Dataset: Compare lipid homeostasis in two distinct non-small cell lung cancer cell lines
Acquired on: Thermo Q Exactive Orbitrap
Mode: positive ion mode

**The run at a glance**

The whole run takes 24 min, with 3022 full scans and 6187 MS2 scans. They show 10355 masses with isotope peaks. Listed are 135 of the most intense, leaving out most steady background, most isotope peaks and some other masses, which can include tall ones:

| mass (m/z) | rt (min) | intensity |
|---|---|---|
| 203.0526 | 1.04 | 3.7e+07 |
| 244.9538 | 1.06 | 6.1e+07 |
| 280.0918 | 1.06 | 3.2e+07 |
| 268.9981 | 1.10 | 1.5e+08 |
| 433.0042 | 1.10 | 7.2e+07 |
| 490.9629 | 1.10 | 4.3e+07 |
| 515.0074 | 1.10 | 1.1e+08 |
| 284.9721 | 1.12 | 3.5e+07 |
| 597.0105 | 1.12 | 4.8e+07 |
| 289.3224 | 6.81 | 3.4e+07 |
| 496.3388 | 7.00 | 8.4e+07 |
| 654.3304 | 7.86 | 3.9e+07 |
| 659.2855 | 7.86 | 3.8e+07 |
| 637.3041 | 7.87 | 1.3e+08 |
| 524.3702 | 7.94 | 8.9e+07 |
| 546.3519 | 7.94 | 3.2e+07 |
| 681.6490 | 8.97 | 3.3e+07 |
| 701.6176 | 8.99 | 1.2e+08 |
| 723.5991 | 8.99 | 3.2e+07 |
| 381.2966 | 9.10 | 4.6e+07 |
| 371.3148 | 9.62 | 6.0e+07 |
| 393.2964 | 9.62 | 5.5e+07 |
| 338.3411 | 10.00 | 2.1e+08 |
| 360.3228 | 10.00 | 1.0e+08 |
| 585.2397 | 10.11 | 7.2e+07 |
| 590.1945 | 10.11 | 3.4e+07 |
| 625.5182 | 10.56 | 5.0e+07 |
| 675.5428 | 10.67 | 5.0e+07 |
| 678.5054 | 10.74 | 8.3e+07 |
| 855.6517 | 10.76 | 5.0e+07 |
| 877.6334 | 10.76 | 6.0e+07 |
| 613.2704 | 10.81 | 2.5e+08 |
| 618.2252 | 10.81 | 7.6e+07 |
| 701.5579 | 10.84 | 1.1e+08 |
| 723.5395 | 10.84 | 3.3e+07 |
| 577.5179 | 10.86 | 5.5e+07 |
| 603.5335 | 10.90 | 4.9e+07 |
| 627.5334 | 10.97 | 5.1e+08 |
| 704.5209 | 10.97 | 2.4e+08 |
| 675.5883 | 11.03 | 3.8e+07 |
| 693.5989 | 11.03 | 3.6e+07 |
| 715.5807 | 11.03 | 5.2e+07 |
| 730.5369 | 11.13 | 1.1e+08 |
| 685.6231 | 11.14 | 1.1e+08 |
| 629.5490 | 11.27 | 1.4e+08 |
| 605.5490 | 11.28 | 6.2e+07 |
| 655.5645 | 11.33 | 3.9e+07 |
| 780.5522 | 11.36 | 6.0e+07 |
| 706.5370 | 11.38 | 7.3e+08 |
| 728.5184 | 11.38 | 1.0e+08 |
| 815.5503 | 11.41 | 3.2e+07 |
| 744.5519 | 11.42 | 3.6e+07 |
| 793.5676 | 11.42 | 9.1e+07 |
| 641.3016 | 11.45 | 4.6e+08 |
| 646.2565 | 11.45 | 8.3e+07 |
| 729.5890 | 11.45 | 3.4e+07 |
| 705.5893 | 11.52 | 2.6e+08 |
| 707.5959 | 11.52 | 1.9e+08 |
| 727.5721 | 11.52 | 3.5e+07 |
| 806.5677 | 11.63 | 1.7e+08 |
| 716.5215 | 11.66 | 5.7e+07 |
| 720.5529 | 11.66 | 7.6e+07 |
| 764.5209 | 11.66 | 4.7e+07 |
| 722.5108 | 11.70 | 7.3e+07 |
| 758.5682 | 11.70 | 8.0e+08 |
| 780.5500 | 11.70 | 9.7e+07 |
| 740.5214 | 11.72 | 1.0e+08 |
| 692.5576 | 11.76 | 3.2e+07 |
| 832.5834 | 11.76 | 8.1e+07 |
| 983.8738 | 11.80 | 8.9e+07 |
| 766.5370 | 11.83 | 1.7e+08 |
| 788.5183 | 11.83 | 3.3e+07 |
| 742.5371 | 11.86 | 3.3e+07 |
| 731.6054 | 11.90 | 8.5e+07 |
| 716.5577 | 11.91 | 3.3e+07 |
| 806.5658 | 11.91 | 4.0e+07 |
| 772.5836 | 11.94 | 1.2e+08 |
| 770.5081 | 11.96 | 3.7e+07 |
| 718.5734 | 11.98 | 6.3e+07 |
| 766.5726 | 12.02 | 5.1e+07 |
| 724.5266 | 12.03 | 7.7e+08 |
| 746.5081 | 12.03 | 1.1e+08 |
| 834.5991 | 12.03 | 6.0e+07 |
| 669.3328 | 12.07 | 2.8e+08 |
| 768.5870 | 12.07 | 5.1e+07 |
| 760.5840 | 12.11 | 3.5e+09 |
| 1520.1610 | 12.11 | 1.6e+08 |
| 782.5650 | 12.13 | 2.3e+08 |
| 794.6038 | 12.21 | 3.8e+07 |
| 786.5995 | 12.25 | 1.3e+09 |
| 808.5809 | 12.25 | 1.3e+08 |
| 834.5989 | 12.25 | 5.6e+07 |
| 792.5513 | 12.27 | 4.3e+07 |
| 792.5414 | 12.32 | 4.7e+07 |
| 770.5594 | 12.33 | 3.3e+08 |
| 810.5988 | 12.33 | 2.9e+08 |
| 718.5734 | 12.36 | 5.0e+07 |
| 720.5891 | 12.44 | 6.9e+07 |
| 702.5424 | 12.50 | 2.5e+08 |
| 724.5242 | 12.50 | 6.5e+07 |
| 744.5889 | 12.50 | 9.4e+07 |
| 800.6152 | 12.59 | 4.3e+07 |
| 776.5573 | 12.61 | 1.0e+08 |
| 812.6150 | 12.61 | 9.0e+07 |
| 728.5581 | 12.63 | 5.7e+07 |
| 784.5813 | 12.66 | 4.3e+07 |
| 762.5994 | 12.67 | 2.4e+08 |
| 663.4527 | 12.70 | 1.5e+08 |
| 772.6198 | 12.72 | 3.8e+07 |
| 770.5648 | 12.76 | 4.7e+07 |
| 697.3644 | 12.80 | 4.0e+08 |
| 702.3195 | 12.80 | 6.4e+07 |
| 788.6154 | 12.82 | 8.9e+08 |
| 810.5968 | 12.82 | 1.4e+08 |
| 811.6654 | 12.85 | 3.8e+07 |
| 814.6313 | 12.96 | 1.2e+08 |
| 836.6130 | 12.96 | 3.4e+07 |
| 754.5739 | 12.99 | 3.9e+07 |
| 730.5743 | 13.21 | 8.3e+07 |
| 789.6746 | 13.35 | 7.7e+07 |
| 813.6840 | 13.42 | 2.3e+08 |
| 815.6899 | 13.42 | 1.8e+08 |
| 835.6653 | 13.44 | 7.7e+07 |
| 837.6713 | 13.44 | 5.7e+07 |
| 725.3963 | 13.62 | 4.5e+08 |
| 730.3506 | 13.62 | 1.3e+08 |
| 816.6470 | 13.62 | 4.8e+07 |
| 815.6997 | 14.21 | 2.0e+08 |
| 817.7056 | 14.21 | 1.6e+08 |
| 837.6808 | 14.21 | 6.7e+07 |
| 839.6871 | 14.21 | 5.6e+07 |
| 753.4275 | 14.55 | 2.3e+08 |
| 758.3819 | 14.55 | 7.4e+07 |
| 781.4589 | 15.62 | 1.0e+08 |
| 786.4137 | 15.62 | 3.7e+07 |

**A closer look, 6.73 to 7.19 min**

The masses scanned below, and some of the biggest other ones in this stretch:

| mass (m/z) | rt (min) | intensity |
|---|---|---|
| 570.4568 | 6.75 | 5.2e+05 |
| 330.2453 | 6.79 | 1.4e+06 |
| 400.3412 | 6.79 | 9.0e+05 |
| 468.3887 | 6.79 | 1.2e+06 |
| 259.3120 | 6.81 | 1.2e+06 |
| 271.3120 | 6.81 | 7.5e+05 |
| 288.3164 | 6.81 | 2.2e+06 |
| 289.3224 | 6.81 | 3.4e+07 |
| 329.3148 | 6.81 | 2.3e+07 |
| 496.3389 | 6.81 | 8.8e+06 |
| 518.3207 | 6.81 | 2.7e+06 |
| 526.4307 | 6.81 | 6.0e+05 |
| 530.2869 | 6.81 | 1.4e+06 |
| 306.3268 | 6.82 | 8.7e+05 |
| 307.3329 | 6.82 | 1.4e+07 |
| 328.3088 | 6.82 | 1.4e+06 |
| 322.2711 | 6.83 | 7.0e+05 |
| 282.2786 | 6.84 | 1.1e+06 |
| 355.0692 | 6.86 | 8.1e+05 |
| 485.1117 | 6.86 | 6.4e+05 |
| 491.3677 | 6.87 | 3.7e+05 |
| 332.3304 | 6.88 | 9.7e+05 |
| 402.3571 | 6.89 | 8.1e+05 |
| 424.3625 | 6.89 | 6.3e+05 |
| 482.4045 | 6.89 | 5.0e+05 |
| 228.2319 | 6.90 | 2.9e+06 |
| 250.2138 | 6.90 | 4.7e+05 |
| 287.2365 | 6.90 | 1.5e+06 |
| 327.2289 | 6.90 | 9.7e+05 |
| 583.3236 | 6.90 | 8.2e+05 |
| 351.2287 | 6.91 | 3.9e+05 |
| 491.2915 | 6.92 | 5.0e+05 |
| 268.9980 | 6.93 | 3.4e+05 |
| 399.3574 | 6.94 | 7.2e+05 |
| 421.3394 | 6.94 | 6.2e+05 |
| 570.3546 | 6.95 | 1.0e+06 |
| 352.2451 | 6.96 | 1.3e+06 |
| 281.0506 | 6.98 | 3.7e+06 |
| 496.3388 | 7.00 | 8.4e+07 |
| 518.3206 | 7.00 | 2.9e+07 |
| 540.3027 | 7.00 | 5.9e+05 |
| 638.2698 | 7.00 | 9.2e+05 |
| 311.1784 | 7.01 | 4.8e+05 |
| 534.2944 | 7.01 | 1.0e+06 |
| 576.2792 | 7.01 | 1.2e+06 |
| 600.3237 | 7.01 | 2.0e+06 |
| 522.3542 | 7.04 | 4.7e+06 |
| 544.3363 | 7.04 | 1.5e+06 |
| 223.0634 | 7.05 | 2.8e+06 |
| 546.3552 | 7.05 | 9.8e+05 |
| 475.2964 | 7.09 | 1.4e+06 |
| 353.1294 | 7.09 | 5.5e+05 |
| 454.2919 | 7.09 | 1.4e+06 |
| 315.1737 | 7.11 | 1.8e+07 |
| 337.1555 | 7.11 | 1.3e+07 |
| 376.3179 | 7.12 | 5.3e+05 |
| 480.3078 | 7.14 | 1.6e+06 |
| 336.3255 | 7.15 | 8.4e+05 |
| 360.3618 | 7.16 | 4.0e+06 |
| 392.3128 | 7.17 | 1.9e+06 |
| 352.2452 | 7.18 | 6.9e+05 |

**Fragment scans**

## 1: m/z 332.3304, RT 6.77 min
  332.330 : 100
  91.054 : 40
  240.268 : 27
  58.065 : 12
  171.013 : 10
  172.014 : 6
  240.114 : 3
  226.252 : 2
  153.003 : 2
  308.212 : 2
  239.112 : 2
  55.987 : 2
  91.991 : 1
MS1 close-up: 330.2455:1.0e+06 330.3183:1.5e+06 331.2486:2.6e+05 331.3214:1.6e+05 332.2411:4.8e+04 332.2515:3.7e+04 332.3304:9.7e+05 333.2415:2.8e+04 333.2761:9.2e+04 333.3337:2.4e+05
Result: Tentatively Benzyl-dimethyl-tetradecylammonium, CCCCCCCCCCCCCC[N+](C)(C)Cc1ccccc1 or a related isomer (C23H42N, [M]+). Likely class: Benzene and substituted derivatives.
Fragment ions:
- 58.065 C3H8N+
- 91.054 C7H7+
- 226.252 C15H32N+
- 240.268 C16H34N+ (loss of C7H8)
- 332.330 C23H42N+ (precursor)

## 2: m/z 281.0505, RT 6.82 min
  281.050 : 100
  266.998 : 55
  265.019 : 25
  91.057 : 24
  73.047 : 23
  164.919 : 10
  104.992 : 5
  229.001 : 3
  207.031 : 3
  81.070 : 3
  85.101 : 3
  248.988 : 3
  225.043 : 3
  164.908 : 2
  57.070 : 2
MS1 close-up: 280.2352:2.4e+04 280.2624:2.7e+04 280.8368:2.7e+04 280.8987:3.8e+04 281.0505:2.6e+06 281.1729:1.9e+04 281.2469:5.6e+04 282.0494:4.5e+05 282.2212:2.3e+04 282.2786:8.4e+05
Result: Likely siloxane background ion.

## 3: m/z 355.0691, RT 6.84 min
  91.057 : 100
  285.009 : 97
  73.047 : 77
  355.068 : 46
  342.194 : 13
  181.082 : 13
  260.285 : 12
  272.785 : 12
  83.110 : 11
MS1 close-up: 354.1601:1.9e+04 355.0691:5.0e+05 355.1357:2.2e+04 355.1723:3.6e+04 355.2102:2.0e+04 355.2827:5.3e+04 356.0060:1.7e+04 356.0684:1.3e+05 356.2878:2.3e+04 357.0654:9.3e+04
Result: Likely siloxane background ion.

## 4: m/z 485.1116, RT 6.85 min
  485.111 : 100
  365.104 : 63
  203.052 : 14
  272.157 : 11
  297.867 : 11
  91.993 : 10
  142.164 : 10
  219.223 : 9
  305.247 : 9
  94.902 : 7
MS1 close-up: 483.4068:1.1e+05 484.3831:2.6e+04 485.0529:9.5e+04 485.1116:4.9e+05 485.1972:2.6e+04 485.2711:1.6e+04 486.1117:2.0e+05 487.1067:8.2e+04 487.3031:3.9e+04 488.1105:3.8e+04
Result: Unknown.

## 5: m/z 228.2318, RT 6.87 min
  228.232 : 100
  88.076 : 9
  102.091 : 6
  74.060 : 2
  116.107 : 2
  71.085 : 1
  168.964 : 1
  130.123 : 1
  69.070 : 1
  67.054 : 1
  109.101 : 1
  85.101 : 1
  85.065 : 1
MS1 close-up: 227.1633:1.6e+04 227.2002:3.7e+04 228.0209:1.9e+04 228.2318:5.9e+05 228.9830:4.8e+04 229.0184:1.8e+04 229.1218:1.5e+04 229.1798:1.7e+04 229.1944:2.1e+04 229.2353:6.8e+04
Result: Likely Tetradecanamide, CCCCCCCCCCCCCC(N)=O or a close isomer (C14H29NO, [M+H]+). Likely class: Fatty Acyls.
Fragment ions:
- 67.054 C5H7+
- 69.070 C5H9+
- 71.085 C5H11+
- 74.060 C3H8NO+
- 85.065 C5H9O+
- 85.101 C6H13+
- 88.076 C4H10NO+
- 102.091 C5H12NO+
- 109.101 C8H13+
- 116.107 C6H14NO+
- 130.123 C7H16NO+ (loss of C7H14)
- 228.232 C14H30NO+ (precursor)

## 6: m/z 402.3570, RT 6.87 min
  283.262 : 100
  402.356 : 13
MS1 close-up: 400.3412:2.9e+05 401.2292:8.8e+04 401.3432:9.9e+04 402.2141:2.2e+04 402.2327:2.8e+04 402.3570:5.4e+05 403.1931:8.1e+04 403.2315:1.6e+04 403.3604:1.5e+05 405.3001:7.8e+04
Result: Best ion formula, uncertain: C23H48NO4+. This scan alone may not settle the call.
Fragment ions:
- 283.262 C18H35O2+
- 402.356 C23H48NO4+ (precursor)
Ranked candidates:
- 2-hexadecanoyloxyethyl-bis(2-hydroxyethyl)-methylazanium, CCCCCCCCCCCCCCCC(=O)OCC[N+](C)(CCO)CCO as [M]+ (0.12)
- 12-(oxan-2-yloxy)octadecanoic acid, CCCCCCC(CCCCCCCCCCC(=O)O)OC1CCCCO1 as [M+NH4]+ (0.03)
- something else (0.85)

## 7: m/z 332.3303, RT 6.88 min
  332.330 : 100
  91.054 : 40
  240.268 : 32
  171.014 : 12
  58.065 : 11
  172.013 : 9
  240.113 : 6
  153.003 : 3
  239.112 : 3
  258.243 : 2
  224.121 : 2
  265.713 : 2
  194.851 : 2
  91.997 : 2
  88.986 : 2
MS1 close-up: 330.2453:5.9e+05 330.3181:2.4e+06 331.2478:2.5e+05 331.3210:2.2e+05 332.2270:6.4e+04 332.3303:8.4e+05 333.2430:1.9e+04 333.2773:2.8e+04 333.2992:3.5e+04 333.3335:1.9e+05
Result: Tentatively Benzyl-dimethyl-tetradecylammonium, CCCCCCCCCCCCCC[N+](C)(C)Cc1ccccc1 or a related isomer (C23H42N, [M]+). Likely class: Benzene and substituted derivatives.
Fragment ions:
- 58.065 C3H8N+
- 91.054 C7H7+
- 240.268 C16H34N+ (loss of C7H8)
- 332.330 C23H42N+ (precursor)

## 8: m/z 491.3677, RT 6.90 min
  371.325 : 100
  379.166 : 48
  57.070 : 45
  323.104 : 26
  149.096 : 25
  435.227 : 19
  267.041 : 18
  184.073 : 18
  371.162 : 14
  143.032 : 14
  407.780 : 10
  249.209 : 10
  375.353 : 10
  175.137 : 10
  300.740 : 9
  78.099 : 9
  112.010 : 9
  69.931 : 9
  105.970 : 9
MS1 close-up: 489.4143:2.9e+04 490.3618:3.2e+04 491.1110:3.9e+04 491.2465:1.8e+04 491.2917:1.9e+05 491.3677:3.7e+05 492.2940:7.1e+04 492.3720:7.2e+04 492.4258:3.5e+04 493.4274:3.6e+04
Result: Fragments with one fitting formula: 149.096 C10H13O+, 57.070 C4H9+.

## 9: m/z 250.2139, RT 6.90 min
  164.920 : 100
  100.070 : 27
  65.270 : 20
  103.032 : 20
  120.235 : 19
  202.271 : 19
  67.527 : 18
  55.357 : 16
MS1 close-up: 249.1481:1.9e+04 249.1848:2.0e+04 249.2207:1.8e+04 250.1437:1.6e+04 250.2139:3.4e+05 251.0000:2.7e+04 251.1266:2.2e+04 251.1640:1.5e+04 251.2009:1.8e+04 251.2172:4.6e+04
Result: Elutes with scan 5, and the two masses fit one molecule, C14H29NO, as [M+H]+ there and [M+Na]+ here. The ion is then C14H29NNaO+.

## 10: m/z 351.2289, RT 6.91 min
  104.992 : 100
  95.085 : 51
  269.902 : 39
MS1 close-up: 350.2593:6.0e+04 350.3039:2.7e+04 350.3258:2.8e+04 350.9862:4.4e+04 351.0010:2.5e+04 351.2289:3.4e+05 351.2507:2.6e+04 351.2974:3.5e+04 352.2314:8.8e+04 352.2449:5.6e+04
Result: Composition C19H36KO3+; not identified further. This ion alone may not settle the call. Some main peaks are unassigned, so the spectrum may be mixed.

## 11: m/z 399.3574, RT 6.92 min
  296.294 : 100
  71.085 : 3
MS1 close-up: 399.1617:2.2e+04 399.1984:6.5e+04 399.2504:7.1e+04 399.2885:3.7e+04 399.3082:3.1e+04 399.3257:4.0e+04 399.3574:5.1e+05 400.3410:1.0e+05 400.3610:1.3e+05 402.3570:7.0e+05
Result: Likely pendecamaine, CCCCCCCCCCCCCCCC(=O)NCCC[N+](C)(C)CC(=O)[O-] or a close isomer (C23H46N2O3, [M+H]+). Likely class: Carboxylic acids and derivatives.
Fragment ions:
- 296.294 C19H38NO+

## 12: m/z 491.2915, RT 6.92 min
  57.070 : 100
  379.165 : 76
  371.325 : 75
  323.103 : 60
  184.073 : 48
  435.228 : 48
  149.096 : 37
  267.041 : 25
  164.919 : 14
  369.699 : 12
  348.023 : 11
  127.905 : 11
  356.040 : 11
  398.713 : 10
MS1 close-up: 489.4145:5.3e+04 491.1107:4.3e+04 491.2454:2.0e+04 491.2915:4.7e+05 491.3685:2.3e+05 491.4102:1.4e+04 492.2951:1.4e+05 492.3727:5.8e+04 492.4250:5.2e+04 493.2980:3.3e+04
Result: Mass differences fit C4H8 to 435.228. Fragments with one fitting formula: 149.096 C10H13O+, 57.070 C4H9+.

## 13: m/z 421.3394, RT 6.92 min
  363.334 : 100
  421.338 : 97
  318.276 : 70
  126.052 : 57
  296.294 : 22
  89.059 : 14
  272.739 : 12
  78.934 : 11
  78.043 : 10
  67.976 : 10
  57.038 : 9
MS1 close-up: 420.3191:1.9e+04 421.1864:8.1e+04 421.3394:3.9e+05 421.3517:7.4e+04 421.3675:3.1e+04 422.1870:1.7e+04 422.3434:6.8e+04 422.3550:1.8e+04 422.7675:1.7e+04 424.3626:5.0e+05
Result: Appears at about the same time as scan 11, and together they fit one molecule, C23H46N2O3, as [M+H]+ there and [M+Na]+ here. Likely pendecamaine, CCCCCCCCCCCCCCCC(=O)NCCC[N+](C)(C)CC(=O)[O-] or a close isomer (C23H46N2O3, [M+Na]+).
Fragment ions:
- 126.052 C4H9NNaO2+
- 296.294 C19H38NO+
- 318.276 C19H37NNaO+
- 363.334 C21H44N2NaO+ (loss of C2H2O2)
- 421.338 C23H46N2NaO3+ (precursor)

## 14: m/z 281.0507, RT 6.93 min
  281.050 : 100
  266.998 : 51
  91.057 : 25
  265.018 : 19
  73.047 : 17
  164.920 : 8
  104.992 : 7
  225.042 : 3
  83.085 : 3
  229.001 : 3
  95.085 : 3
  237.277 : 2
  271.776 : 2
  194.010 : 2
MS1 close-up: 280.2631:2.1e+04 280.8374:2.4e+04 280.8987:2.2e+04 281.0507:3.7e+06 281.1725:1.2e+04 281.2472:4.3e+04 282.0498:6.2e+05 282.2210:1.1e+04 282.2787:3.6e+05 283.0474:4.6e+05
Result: Likely siloxane background ion.

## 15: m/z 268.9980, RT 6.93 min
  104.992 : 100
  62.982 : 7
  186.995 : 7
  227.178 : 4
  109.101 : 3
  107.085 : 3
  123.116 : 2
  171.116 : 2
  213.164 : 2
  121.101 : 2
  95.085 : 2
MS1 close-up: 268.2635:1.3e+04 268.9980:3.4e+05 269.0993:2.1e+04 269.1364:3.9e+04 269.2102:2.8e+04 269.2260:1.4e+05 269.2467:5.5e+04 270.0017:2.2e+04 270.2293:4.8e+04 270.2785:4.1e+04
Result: Likely salt cluster ion: C6H9O6Na4+.

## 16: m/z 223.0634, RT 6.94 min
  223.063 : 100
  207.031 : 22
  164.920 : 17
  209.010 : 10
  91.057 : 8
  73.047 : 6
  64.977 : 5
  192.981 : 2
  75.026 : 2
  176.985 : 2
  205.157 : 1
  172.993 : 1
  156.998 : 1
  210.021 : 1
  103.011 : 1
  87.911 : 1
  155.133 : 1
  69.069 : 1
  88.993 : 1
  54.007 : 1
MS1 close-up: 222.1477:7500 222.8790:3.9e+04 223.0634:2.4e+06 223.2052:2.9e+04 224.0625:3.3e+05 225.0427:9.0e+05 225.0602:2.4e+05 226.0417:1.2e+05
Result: Likely siloxane background ion.

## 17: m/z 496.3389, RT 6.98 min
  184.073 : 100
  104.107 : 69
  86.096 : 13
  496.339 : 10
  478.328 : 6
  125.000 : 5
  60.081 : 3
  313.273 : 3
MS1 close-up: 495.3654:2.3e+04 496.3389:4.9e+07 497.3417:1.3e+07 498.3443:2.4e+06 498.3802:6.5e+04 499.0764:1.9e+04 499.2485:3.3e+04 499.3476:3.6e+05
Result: Level 3: LPC 16:0 | C24H50NO7P | [M+H]+.
Fragment ions:
- 86.096 C5H12N+
- 104.107 C5H14NO+
- 125.000 C2H6O4P+
- 184.073 C5H15NO4P+
- 478.328 C24H49NO6P+ (loss of H2O)
- 496.339 C24H51NO7P+ (precursor)

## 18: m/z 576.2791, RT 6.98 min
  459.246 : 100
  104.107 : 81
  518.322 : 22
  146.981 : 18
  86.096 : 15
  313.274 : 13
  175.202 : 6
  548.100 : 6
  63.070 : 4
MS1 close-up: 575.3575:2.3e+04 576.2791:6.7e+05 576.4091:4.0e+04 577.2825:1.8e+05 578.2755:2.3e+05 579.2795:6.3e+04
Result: Fragments with one fitting formula: 104.107 C5H14NO+, 86.096 C5H12N+. Possible markers: 104.107 (choline).

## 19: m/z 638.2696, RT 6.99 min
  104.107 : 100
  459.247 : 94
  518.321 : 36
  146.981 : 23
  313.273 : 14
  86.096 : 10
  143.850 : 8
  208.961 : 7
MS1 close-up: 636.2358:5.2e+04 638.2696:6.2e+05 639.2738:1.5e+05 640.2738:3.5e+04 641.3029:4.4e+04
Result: Fragments with one fitting formula: 104.107 C5H14NO+, 86.096 C5H12N+. Possible markers: 104.107 (choline).

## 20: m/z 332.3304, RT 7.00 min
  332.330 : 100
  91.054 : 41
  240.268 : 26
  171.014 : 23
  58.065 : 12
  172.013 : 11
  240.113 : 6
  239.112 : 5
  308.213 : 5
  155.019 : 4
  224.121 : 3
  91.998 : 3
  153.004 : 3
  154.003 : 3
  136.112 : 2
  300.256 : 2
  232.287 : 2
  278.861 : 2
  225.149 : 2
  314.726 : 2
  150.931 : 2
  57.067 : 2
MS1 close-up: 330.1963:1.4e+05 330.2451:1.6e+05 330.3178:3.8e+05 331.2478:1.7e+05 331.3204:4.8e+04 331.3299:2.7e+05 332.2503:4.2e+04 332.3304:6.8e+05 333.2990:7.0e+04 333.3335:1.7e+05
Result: Tentatively Benzyl-dimethyl-tetradecylammonium, CCCCCCCCCCCCCC[N+](C)(C)Cc1ccccc1 or a related isomer (C23H42N, [M]+). Likely class: Benzene and substituted derivatives.
Fragment ions:
- 58.065 C3H8N+
- 91.054 C7H7+
- 136.112 C9H14N+
- 240.268 C16H34N+ (loss of C7H8)
- 332.330 C23H42N+ (precursor)

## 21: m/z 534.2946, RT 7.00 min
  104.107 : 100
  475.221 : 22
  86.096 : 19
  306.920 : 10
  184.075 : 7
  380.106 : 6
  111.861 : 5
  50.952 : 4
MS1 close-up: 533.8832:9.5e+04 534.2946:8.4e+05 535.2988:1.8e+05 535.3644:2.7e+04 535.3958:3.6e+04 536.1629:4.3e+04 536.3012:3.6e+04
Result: Appears at about the same time as scan 17, and together they fit one molecule, C24H50NO7P, as [M+H]+ there and [M+K]+ here. Likely the lipid LPC 16:0 (C24H50NO7P, [M+K]+).
Fragment ions:
- 86.096 C5H12N+
- 104.107 C5H14NO+
- 475.221 C21H41KO7P+ (loss of C3H9N)

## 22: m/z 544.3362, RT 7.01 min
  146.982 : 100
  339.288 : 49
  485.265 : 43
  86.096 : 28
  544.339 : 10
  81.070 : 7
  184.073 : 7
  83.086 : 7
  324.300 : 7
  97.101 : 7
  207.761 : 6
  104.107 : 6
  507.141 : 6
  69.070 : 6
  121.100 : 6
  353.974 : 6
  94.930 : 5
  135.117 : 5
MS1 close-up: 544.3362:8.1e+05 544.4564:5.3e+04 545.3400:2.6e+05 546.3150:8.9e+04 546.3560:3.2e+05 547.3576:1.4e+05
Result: Likely the lipid LPC 18:1 (C26H52NO7P, [M+Na]+).
Fragment ions:
- 69.070 C5H9+
- 81.070 C6H9+
- 83.086 C6H11+
- 86.096 C5H12N+
- 97.101 C7H13+
- 104.107 C5H14NO+
- 121.100 C9H13+
- 135.117 C10H15+
- 146.982 C2H5NaO4P+
- 339.288 C21H39O3+
- 544.339 C26H52NNaO7P+ (precursor)

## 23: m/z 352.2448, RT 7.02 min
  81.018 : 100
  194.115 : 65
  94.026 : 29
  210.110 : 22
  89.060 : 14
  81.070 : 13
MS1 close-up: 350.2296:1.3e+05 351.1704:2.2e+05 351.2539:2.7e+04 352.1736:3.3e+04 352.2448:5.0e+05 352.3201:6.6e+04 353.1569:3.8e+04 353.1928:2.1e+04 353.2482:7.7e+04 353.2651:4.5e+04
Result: C18H35NNaO4+; most likely C18H35NO4 as [M+Na]+. No structure assigned.
Fragment ions:
- 81.070 C6H9+
- 94.026 C3H5NNaO+
- 194.115 C9H17NNaO2+
- 210.110 C9H17NNaO3+
Ranked candidates for C18H35NO4 [M+Na]+:
- CCCCCCCCC1OOC(CCCCCCCC(N)=O)O1 (in silico) (0.19)
- something else (0.81)

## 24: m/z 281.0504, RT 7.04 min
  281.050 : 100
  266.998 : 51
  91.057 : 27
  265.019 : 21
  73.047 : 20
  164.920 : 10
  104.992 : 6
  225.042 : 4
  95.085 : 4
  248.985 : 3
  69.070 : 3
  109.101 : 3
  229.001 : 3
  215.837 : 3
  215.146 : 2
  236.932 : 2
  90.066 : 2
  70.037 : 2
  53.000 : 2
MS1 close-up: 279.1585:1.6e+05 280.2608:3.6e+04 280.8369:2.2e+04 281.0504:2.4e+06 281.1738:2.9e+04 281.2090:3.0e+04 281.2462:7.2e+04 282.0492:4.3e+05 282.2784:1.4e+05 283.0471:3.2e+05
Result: Likely siloxane background ion.

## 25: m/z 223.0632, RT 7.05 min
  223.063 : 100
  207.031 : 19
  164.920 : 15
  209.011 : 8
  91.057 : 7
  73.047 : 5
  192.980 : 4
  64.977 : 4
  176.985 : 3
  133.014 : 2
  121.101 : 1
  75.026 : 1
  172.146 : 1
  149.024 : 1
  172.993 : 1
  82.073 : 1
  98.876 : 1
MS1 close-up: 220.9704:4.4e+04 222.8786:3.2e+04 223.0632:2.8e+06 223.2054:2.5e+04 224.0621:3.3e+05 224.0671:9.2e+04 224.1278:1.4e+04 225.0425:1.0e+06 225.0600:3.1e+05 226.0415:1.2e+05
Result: Likely siloxane background ion.

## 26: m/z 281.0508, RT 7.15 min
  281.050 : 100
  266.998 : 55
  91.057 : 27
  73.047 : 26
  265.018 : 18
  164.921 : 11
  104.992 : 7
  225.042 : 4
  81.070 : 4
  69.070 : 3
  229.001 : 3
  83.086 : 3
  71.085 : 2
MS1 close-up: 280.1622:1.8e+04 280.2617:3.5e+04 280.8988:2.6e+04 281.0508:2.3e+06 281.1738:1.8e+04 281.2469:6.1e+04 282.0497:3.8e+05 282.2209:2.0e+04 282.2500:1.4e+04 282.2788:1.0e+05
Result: Likely siloxane background ion.

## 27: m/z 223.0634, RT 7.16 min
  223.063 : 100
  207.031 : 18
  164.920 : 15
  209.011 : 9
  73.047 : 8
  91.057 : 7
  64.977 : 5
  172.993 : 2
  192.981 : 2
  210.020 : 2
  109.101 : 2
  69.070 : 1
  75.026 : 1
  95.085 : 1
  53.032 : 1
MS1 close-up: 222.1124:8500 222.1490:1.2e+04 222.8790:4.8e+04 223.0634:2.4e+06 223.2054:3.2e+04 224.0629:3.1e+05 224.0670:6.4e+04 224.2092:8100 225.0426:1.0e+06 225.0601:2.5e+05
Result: Likely siloxane background ion.

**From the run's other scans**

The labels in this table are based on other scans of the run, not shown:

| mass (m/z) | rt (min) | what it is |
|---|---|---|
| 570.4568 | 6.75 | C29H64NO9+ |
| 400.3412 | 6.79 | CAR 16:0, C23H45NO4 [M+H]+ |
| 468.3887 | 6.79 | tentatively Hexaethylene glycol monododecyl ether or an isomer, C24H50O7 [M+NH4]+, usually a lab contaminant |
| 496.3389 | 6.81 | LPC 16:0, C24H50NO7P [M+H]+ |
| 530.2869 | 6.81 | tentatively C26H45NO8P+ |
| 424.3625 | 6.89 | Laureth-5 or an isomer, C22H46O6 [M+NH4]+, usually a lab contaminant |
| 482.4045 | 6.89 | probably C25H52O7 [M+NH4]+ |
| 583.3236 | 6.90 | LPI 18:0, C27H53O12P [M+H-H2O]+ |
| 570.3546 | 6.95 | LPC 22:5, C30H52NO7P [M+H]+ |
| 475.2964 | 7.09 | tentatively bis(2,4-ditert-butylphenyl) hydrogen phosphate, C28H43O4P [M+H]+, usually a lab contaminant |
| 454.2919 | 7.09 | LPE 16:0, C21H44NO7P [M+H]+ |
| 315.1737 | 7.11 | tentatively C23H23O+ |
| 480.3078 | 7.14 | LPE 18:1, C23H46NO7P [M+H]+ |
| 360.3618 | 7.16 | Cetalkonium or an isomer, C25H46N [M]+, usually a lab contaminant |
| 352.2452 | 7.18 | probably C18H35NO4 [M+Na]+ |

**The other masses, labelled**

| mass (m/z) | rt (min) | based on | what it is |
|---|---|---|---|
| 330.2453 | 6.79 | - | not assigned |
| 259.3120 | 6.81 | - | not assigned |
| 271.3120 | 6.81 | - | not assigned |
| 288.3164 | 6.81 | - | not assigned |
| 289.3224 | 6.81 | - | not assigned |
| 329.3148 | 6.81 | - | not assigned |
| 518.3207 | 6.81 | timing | probably [M+Na]+ of the molecule that gives 496.3389 (LPC 16:0) |
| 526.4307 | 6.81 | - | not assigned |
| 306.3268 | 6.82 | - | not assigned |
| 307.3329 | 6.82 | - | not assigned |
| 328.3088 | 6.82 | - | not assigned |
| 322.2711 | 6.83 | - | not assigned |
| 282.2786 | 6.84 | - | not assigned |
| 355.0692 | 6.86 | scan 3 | probably a siloxane background ion |
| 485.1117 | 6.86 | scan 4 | not assigned |
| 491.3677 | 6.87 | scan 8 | not assigned |
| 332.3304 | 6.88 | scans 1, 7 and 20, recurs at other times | tentatively Benzyl-dimethyl-tetradecylammonium or an isomer, C23H42N [M]+, usually a lab contaminant (perhaps background, or a peak's tail) |
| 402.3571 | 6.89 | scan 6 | tentatively C23H48NO4+ |
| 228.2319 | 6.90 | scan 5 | likely Tetradecanamide or an isomer, C14H29NO [M+H]+, usually a lab contaminant |
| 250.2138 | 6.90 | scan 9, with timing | probably [M+Na]+ of the molecule that gives 228.2319 (likely Tetradecanamide or an isomer), usually a lab contaminant |
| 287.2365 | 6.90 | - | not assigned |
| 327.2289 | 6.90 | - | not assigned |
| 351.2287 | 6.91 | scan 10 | probably C19H36KO3+ (the spectrum may be mixed) |
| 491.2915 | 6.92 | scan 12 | not assigned |
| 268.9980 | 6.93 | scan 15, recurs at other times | probably a salt cluster ion (perhaps background, or a peak's tail) |
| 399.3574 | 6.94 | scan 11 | likely pendecamaine or an isomer, C23H46N2O3 [M+H]+, usually a lab contaminant |
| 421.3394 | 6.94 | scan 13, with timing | probably [M+Na]+ of the molecule that gives 399.3574 (likely pendecamaine or an isomer), usually a lab contaminant |
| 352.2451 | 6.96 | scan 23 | probably C18H35NO4 [M+Na]+ |
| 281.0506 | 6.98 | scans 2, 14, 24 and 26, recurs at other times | probably a siloxane background ion (perhaps background, or a peak's tail) |
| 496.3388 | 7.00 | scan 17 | LPC 16:0, C24H50NO7P [M+H]+ |
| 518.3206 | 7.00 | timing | probably [M+Na]+ of the molecule that gives 496.3388 (LPC 16:0) |
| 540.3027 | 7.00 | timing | probably [M+2Na-H]+ of the molecule that gives 496.3388 (LPC 16:0) |
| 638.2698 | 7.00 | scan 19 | not assigned |
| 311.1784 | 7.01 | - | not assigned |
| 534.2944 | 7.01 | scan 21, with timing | probably [M+K]+ of the molecule that gives 496.3388 (LPC 16:0) |
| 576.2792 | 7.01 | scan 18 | not assigned |
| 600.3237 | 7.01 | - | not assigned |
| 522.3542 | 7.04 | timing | probably [M+H]+ of the molecule that gives 544.3363 (likely LPC 18:1) |
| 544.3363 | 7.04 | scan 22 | likely LPC 18:1, C26H52NO7P [M+Na]+ |
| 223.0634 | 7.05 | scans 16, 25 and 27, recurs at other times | probably a siloxane background ion (perhaps background, or a peak's tail) |
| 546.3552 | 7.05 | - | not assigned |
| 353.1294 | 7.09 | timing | probably [M+K]+ of the molecule that gives 315.1737 (tentatively C23H22O) |
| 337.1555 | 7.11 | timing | probably [M+Na]+ of the molecule that gives 315.1737 (tentatively C23H22O) |
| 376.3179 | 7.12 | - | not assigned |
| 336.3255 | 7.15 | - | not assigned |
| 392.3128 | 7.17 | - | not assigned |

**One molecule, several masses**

- At 6.81 min, 2 masses probably come from one molecule, LPC 16:0 (C24H50NO7P): 496.3389 [M+H]+ and 518.3207 [M+Na]+.
- At 6.90 min, 2 masses probably come from one molecule, likely Tetradecanamide or an isomer (C14H29NO), usually a lab contaminant: 228.2319 [M+H]+ and 250.2138 [M+Na]+.
- At 6.94 min, 2 masses probably come from one molecule, likely pendecamaine or an isomer (C23H46N2O3), usually a lab contaminant: 399.3574 [M+H]+ and 421.3394 [M+Na]+.
- At 7.00 min, 4 masses probably come from one molecule, LPC 16:0 (C24H50NO7P): 496.3388 [M+H]+, 518.3206 [M+Na]+, 534.2944 [M+K]+ and 540.3027 [M+2Na-H]+.
- At 7.04 min, 2 masses probably come from one molecule, likely LPC 18:1 (C26H52NO7P): 544.3363 [M+Na]+ and 522.3542 [M+H]+.
- At 7.11 min, 3 masses probably come from one molecule, C23H22O: 315.1737 [M+H]+, 337.1555 [M+Na]+ and 353.1294 [M+K]+.